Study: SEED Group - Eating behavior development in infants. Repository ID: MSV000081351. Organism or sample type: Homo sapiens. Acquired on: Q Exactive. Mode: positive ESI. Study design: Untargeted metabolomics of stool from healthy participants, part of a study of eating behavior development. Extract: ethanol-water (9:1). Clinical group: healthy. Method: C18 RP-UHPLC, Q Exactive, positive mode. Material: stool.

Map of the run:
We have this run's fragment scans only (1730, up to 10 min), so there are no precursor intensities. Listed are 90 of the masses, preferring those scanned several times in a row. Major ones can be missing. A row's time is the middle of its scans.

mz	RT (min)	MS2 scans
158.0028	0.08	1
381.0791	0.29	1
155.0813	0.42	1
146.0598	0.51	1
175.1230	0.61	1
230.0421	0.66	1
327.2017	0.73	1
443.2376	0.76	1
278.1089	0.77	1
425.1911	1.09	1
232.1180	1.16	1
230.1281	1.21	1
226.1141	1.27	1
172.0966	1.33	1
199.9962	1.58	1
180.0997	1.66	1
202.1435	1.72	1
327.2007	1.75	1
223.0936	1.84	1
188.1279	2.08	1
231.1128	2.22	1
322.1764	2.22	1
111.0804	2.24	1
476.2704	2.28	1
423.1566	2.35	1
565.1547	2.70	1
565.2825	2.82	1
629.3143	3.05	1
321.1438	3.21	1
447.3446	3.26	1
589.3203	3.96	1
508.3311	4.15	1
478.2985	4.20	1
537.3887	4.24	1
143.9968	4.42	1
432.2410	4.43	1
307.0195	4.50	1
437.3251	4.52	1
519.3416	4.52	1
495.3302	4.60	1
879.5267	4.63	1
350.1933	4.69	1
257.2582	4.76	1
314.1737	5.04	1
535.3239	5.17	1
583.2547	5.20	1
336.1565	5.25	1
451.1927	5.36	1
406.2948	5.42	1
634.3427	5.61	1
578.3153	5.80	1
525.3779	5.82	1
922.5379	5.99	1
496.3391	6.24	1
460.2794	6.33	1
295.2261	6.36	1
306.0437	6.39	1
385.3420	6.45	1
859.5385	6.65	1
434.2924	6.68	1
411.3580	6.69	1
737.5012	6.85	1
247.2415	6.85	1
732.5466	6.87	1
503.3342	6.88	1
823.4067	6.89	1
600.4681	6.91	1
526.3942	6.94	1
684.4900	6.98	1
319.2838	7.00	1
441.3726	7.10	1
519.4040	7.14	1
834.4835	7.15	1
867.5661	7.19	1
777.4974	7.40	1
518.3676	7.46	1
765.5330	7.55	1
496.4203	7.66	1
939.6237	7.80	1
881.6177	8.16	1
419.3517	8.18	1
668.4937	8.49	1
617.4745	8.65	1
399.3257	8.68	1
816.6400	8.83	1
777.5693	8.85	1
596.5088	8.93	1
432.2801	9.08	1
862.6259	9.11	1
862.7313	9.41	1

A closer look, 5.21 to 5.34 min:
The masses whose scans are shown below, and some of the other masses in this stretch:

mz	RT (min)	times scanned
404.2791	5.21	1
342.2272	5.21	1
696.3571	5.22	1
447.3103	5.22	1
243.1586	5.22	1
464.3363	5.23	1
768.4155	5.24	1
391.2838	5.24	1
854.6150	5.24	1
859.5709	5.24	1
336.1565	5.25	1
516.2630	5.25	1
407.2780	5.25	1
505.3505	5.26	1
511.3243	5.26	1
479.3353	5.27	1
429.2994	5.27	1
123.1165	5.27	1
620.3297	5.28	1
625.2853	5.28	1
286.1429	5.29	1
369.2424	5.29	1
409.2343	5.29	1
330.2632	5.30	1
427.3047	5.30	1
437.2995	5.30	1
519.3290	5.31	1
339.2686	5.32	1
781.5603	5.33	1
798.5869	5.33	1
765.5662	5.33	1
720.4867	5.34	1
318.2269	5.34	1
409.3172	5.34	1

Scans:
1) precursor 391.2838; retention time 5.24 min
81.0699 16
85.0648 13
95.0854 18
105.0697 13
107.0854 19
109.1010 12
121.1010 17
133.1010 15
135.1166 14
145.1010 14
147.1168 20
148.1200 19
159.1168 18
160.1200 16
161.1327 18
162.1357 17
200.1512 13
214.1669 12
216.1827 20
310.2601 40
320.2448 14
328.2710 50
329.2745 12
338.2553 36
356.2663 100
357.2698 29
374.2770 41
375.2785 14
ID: Composition C24H39O4+; not identified further. This scan alone may not settle the call. Some main peaks are unassigned, so the spectrum may be mixed.

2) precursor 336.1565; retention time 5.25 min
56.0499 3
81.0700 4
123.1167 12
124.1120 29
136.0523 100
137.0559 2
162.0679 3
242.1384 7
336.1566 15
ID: Best ion formula, uncertain: C15H27ClNO5+.
Peak assignments:
336.1566 C15H27ClNO5+ precursor
242.1384 C12H20NO4+ (loss of C3H7ClO)
136.0523 C5H11ClNO+
124.1120 C8H14N+
123.1167 C9H15+
81.0700 C6H9+
Candidates for C15H26ClNO5 [M+H]+, with the chance of each:
0.15 CC1(C)CC(OC(=O)CCC(=O)O)CC(C)(C)N1OCCCl (in silico)
0.85 something else

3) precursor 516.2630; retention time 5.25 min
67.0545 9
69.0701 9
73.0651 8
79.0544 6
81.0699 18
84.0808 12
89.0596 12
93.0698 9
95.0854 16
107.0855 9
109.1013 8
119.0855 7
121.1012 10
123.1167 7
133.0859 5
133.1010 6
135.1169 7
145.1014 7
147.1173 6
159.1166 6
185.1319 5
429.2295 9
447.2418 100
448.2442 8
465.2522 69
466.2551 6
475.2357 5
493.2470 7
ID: Low-mass fragments fit 159.1166 C12H15+, 147.1173 C11H15+, 145.1014 C11H13+, 135.1169 C10H15+, 123.1167 C9H15+, 119.0855 C9H11+, 109.1013 C8H13+, 107.0855 C8H11+, 95.0854 C7H11+, 93.0698 C7H9+, 89.0596 C4H9O2+, 84.0808 C5H10N+, 81.0699 C6H9+, 79.0544 C6H7+, 73.0651 C4H9O+, 69.0701 C5H9+, 67.0545 C5H7+. Tentative formulas, best first: C25H42NO8S+ 0.30.

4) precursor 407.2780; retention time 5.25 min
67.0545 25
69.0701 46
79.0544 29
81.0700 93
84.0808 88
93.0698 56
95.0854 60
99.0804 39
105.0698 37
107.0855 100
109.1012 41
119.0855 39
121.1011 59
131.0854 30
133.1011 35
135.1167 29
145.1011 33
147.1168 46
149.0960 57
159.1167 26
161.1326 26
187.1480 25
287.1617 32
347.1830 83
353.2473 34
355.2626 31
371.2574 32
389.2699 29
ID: Precursor loses 2 H2O to 371.2574, 3 H2O to 353.2473. Low-mass fragments fit 161.1326 C12H17+, 159.1167 C12H15+, 149.0960 C10H13O+, 147.1168 C11H15+, 145.1011 C11H13+, 135.1167 C10H15+, 131.0854 C10H11+, 119.0855 C9H11+, 109.1012 C8H13+, 107.0855 C8H11+, 105.0698 C8H9+, 99.0804 C6H11O+, 95.0854 C7H11+, 93.0698 C7H9+, 84.0808 C5H10N+, 81.0700 C6H9+, 79.0544 C6H7+, 69.0701 C5H9+, 67.0545 C5H7+. Often a marker: 84.0808 (lysine or pipecolate immonium); isomers are possible.

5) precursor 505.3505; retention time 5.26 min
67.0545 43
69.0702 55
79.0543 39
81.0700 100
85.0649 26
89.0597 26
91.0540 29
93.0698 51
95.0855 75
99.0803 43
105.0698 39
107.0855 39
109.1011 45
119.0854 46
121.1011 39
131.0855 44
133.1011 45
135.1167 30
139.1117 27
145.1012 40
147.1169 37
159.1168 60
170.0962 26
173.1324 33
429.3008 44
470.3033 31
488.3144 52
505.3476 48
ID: Composition C30H49O6+; not identified further.
Peak assignments:
505.3476 C30H49O6+ precursor
429.3008 C27H41O4+ (loss of C3H8O2)
173.1324 C13H17+
159.1168 C12H15+
147.1169 C11H15+
145.1012 C11H13+
139.1117 C9H15O+
135.1167 C10H15+
131.0855 C10H11+
119.0854 C9H11+
109.1011 C8H13+
107.0855 C8H11+
105.0698 C8H9+
99.0803 C6H11O+
95.0855 C7H11+
93.0698 C7H9+
91.0540 C7H7+
85.0649 C5H9O+
81.0700 C6H9+
79.0543 C6H7+
69.0702 C5H9+
67.0545 C5H7+

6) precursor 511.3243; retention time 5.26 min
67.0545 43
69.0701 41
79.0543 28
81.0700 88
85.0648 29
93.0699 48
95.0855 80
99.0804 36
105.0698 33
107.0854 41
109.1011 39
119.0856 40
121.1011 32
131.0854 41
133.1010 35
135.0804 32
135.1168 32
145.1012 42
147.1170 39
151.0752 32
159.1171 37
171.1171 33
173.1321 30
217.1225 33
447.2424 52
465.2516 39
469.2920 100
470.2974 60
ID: Best ion formula, uncertain: C28H47O8+.
Peak assignments:
217.1225 C14H17O2+
173.1321 C13H17+
171.1171 C13H15+
159.1171 C12H15+
151.0752 C9H11O2+
147.1170 C11H15+
145.1012 C11H13+
135.1168 C10H15+
135.0804 C9H11O+
131.0854 C10H11+
119.0856 C9H11+
109.1011 C8H13+
107.0854 C8H11+
105.0698 C8H9+
99.0804 C6H11O+
95.0855 C7H11+
93.0699 C7H9+
85.0648 C5H9O+
81.0700 C6H9+
79.0543 C6H7+
69.0701 C5H9+
67.0545 C5H7+

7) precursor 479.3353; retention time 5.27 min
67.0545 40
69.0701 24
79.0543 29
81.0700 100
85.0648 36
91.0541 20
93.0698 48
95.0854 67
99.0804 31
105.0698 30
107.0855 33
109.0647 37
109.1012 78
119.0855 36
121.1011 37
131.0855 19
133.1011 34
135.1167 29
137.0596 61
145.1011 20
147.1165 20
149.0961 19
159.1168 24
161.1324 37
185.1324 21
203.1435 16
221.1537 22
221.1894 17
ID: C28H47O6+; most likely C28H46O6 as [M+H]+. No structure assigned.
Peak assignments:
221.1894 C15H25O+
221.1537 C14H21O2+
203.1435 C14H19O+
185.1324 C14H17+
161.1324 C12H17+
159.1168 C12H15+
149.0961 C10H13O+
147.1165 C11H15+
145.1011 C11H13+
137.0596 C8H9O2+
135.1167 C10H15+
131.0855 C10H11+
119.0855 C9H11+
109.1012 C8H13+
109.0647 C7H9O+
107.0855 C8H11+
105.0698 C8H9+
99.0804 C6H11O+
95.0854 C7H11+
93.0698 C7H9+
91.0541 C7H7+
85.0648 C5H9O+
81.0700 C6H9+
79.0543 C6H7+
69.0701 C5H9+
67.0545 C5H7+

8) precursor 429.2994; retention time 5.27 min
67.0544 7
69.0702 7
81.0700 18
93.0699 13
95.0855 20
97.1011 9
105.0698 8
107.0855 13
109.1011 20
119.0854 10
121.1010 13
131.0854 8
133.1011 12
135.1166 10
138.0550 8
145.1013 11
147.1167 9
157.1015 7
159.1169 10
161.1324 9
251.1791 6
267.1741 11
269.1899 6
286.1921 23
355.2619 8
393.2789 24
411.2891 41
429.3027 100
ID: Precursor loses H2O to 411.2891, 2 H2O to 393.2789. Low-mass fragments fit 161.1324 C12H17+, 159.1169 C12H15+, 157.1015 C12H13+, 147.1167 C11H15+, 145.1013 C11H13+, 138.0550 C7H8NO2+, 135.1166 C10H15+, 131.0854 C10H11+, 119.0854 C9H11+, 109.1011 C8H13+, 107.0855 C8H11+, 105.0698 C8H9+, 97.1011 C7H13+, 95.0855 C7H11+, 93.0699 C7H9+, 81.0700 C6H9+, 69.0702 C5H9+, 67.0544 C5H7+.

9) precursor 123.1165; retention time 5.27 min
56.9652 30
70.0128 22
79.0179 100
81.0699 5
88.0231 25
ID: Best ion formula, uncertain: C9H15+. Some main peaks are unassigned, so the spectrum may be mixed.

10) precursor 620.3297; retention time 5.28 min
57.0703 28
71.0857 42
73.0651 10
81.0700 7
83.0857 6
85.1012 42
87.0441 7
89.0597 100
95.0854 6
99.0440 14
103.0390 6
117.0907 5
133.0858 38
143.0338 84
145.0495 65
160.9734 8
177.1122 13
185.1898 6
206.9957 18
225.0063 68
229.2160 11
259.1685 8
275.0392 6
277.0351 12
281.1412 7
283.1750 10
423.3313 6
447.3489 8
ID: C26H54NO13S+; most likely C26H50O13S as [M+NH4]+. No structure assigned.
Peak assignments:
423.3313 C22H47O7+
283.1750 C12H27O7+
281.1412 C12H25O5S+
277.0351 C13H9O7+
275.0392 C10H11O9+
259.1685 C17H23O2+
229.2160 C14H29O2+
225.0063 C6H9O7S+
206.9957 C6H7O6S+
185.1898 C12H25O+
177.1122 C8H17O4+
145.0495 C6H9O4+
143.0338 C6H7O4+
117.0907 C6H13O2+
103.0390 C4H7O3+
99.0440 C5H7O2+
95.0854 C7H11+
89.0597 C4H9O2+
87.0441 C4H7O2+
85.1012 C6H13+
83.0857 C6H11+
81.0700 C6H9+
73.0651 C4H9O+
71.0857 C5H11+
57.0703 C4H9+
Candidates for C26H50O13S [M+NH4]+, with the chance of each:
0.06 CCCCCCCCCCOCCOCCOCCOCCOCCOCCOC(=O)C(CC(=O)O)S(=O)(=O)O (in silico)
0.05 CCCCCCCCCCOCCOCCOCCOCCOCCOCCOC(=O)CC(C(=O)O)S(=O)(=O)O (in silico)
0.89 something else

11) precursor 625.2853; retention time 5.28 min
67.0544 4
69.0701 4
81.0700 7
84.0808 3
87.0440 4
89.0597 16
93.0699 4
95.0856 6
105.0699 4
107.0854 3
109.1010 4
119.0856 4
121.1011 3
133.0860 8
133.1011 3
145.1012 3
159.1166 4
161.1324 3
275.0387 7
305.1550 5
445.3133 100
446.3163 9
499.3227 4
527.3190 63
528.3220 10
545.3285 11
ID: Comes out with scan 10, and together they fit one molecule, C26H50O13S, as [M+NH4]+ there and [M+Na]+ here. That would make the ion C26H50NaO13S+.
Peak assignments:
545.3285 C26H50NaO10+ (loss of SO3)
527.3190 C26H48NaO9+ (loss of H2O4S)
445.3133 C22H46NaO7+
275.0387 C10H11O9+
119.0856 C9H11+
95.0856 C7H11+
93.0699 C7H9+
89.0597 C4H9O2+
87.0440 C4H7O2+
81.0700 C6H9+
67.0544 C5H7+

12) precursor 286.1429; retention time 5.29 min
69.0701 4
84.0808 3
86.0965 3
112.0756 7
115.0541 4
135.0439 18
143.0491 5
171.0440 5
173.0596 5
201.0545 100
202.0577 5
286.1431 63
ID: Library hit: Piperine; C17H19NO3; [M+H]+; O=C(C=CC=Cc1ccc2c(c1)OCO2)N1CCCCC1.
Peak assignments:
286.1431 C17H20NO3+ precursor
201.0545 C12H9O3+ (piece *C(=O)C=CC=Cc1ccc2c(c1)OCO2)
173.0596 C11H9O2+ (piece *C=CC=Cc1ccc2c(c1)OCO2)
171.0440 C11H7O2+
143.0491 C10H7O+
135.0439 C8H7O2+
115.0541 C9H7+
112.0756 C6H10NO+ (piece *C(=O)N1CCCCC1)
86.0965 C5H12N+ (piece *N1CCCCC1)
84.0808 C5H10N+ tetrahydropyridinium (piperidine type)
69.0701 C5H9+

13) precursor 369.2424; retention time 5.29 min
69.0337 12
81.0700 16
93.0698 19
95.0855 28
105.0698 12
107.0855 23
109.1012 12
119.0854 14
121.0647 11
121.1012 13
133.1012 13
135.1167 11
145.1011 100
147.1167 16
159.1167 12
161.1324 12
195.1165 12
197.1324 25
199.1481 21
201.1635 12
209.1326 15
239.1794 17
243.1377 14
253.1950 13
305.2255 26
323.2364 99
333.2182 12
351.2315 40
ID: Composition C24H33O3+; not identified further.
Peak assignments:
351.2315 C24H31O2+ (loss of H2O)
323.2364 C23H31O+ (loss of CH2O2)
305.2255 C23H29+ (loss of CH2O2 + H2O)
253.1950 C19H25+
243.1377 C16H19O2+
239.1794 C18H23+
209.1326 C16H17+
201.1635 C15H21+
199.1481 C15H19+
197.1324 C15H17+
195.1165 C15H15+
161.1324 C12H17+
159.1167 C12H15+
147.1167 C11H15+
145.1011 C11H13+
135.1167 C10H15+
121.0647 C8H9O+
119.0854 C9H11+
109.1012 C8H13+
107.0855 C8H11+
105.0698 C8H9+
95.0855 C7H11+
93.0698 C7H9+
81.0700 C6H9+
69.0337 C4H5O+

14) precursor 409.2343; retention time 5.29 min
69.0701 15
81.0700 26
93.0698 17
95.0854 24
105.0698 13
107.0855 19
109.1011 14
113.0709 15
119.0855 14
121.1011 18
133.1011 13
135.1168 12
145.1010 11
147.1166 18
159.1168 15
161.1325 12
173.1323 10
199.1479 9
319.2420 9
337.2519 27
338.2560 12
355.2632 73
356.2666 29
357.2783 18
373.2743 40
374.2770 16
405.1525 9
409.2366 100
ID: Best ion formula, uncertain: C24H34NaO4+.
Peak assignments:
409.2366 C24H34NaO4+ precursor
199.1479 C15H19+
173.1323 C13H17+
161.1325 C12H17+
159.1168 C12H15+
147.1166 C11H15+
145.1010 C11H13+
135.1168 C10H15+
119.0855 C9H11+
109.1011 C8H13+
107.0855 C8H11+
105.0698 C8H9+
95.0854 C7H11+
93.0698 C7H9+
81.0700 C6H9+
69.0701 C5H9+

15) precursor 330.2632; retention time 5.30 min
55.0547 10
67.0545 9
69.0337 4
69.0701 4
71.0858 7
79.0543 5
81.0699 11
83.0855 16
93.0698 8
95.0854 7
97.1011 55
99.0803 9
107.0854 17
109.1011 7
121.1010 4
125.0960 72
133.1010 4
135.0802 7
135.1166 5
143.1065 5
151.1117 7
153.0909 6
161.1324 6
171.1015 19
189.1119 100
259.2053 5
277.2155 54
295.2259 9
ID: Composition C18H36NO4+; not identified further.
Peak assignments:
295.2259 C18H31O3+ (loss of H2O + NH3)
277.2155 C18H29O2+ (loss of 2 H2O + NH3)
259.2053 C18H27O+
189.1119 C9H17O4+
171.1015 C9H15O3+
161.1324 C12H17+
153.0909 C9H13O2+
151.1117 C10H15O+
143.1065 C8H15O2+
135.1166 C10H15+
135.0802 C9H11O+
125.0960 C8H13O+
109.1011 C8H13+
107.0854 C8H11+
99.0803 C6H11O+
97.1011 C7H13+
95.0854 C7H11+
93.0698 C7H9+
83.0855 C6H11+
81.0699 C6H9+
79.0543 C6H7+
71.0858 C5H11+
69.0701 C5H9+
69.0337 C4H5O+
67.0545 C5H7+
55.0547 C4H7+

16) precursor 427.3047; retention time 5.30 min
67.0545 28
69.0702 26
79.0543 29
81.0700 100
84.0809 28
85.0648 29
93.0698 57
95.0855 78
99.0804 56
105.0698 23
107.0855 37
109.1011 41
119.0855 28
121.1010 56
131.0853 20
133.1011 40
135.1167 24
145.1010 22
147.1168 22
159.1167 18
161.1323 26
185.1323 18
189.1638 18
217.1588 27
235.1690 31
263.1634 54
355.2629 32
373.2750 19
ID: Low-mass fragments fit 161.1323 C12H17+, 159.1167 C12H15+, 147.1168 C11H15+, 145.1010 C11H13+, 135.1167 C10H15+, 131.0853 C10H11+, 119.0855 C9H11+, 109.1011 C8H13+, 107.0855 C8H11+, 105.0698 C8H9+, 99.0804 C6H11O+, 95.0855 C7H11+, 93.0698 C7H9+, 85.0648 C5H9O+, 84.0809 C5H10N+, 81.0700 C6H9+, 79.0543 C6H7+, 69.0702 C5H9+, 67.0545 C5H7+. Often a marker: 84.0809 (lysine or pipecolate immonium); isomers are possible.

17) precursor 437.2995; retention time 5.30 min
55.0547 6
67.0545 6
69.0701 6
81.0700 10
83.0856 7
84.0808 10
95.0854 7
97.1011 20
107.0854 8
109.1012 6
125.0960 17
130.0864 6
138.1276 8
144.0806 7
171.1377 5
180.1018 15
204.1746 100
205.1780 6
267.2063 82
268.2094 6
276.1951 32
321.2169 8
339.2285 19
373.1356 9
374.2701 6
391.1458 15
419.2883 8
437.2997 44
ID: Best ion formula, uncertain: C24H41N2O5+.
Peak assignments:
437.2997 C24H41N2O5+ precursor
419.2883 C24H39N2O4+ (loss of H2O)
374.2701 C23H36NO3+ (loss of CH5NO2)
339.2285 C18H31N2O4+ (loss of C6H10O)
321.2169 C18H29N2O3+
276.1951 C17H26NO2+
267.2063 C15H27N2O2+
204.1746 C14H22N+
180.1018 C10H14NO2+
171.1377 C10H19O2+
144.0806 C10H10N+
138.1276 C9H16N+
130.0864 C6H12NO2+
125.0960 C8H13O+
109.1012 C8H13+
107.0854 C8H11+
97.1011 C7H13+
95.0854 C7H11+
84.0808 C5H10N+
83.0856 C6H11+
81.0700 C6H9+
69.0701 C5H9+
67.0545 C5H7+
55.0547 C4H7+

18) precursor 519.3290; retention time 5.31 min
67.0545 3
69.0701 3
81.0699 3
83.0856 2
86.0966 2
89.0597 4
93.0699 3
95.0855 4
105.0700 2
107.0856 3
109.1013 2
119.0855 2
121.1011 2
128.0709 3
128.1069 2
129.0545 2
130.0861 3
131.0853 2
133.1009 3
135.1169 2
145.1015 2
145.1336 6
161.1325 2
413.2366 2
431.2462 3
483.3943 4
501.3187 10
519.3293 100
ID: Precursor loses H2O to 501.3187. Low-mass fragments fit 161.1325 C12H17+, 145.1336 C7H17N2O+, 145.1015 C11H13+, 135.1169 C10H15+, 131.0853 C10H11+, 130.0861 C6H12NO2+, 129.0545 C6H9O3+, 128.1069 C7H14NO+, 128.0709 C6H10NO2+, 119.0855 C9H11+, 109.1013 C8H13+, 107.0856 C8H11+, 105.0700 C8H9+, 95.0855 C7H11+, 93.0699 C7H9+, 89.0597 C4H9O2+, 86.0966 C5H12N+, 83.0856 C6H11+, 81.0699 C6H9+, 69.0701 C5H9+, 67.0545 C5H7+. Often a marker: 89.0597 (polyethylene glycol unit), 86.0966 (leucine or isoleucine immonium); isomers are possible. Tentative formulas, best first: C25H47N2O9+ 0.14.

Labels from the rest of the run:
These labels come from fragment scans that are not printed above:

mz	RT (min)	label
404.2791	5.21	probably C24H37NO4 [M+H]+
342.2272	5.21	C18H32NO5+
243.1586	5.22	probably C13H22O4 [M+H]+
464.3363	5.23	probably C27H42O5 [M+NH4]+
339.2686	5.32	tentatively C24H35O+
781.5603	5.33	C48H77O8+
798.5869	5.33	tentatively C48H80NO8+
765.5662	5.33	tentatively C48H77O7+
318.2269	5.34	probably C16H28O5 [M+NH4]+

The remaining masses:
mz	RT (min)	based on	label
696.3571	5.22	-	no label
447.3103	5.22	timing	probably [M+H]+ of the molecule that gives 464.3363 (C27H42O5)
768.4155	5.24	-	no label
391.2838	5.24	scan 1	probably C24H39O4+ (the spectrum may be mixed)
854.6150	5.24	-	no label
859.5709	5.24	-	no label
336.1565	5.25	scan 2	tentatively C15H27ClNO5+
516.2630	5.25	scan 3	no label
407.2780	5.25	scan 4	no label
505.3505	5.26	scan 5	C30H49O6+
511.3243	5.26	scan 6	tentatively C28H47O8+
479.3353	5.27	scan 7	probably C28H46O6 [M+H]+
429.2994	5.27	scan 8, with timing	probably [M+H-H2O]+ of the molecule that gives 464.3363 (C27H42O5)
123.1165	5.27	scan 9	tentatively C9H15+ (the spectrum may be mixed)
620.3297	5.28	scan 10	probably C26H50O13S [M+NH4]+
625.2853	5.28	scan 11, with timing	probably [M+Na]+ of the molecule that gives 620.3297 (C26H50O13S)
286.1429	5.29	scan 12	putatively Piperine, C17H19NO3 [M+H]+
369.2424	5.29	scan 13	C24H33O3+
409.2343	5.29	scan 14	tentatively C24H34NaO4+
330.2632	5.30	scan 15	C18H36NO4+
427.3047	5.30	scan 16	no label
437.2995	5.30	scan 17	tentatively C24H41N2O5+
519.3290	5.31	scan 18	no label
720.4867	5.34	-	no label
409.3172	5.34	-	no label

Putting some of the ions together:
- At 5.23 min, 3 masses probably come from one molecule, C27H42O5: 464.3363 [M+NH4]+, 447.3103 [M+H]+ and 429.2994 [M+H-H2O]+.
- At 5.28 min, 2 masses probably come from one molecule, C26H50O13S: 620.3297 [M+NH4]+ and 625.2853 [M+Na]+.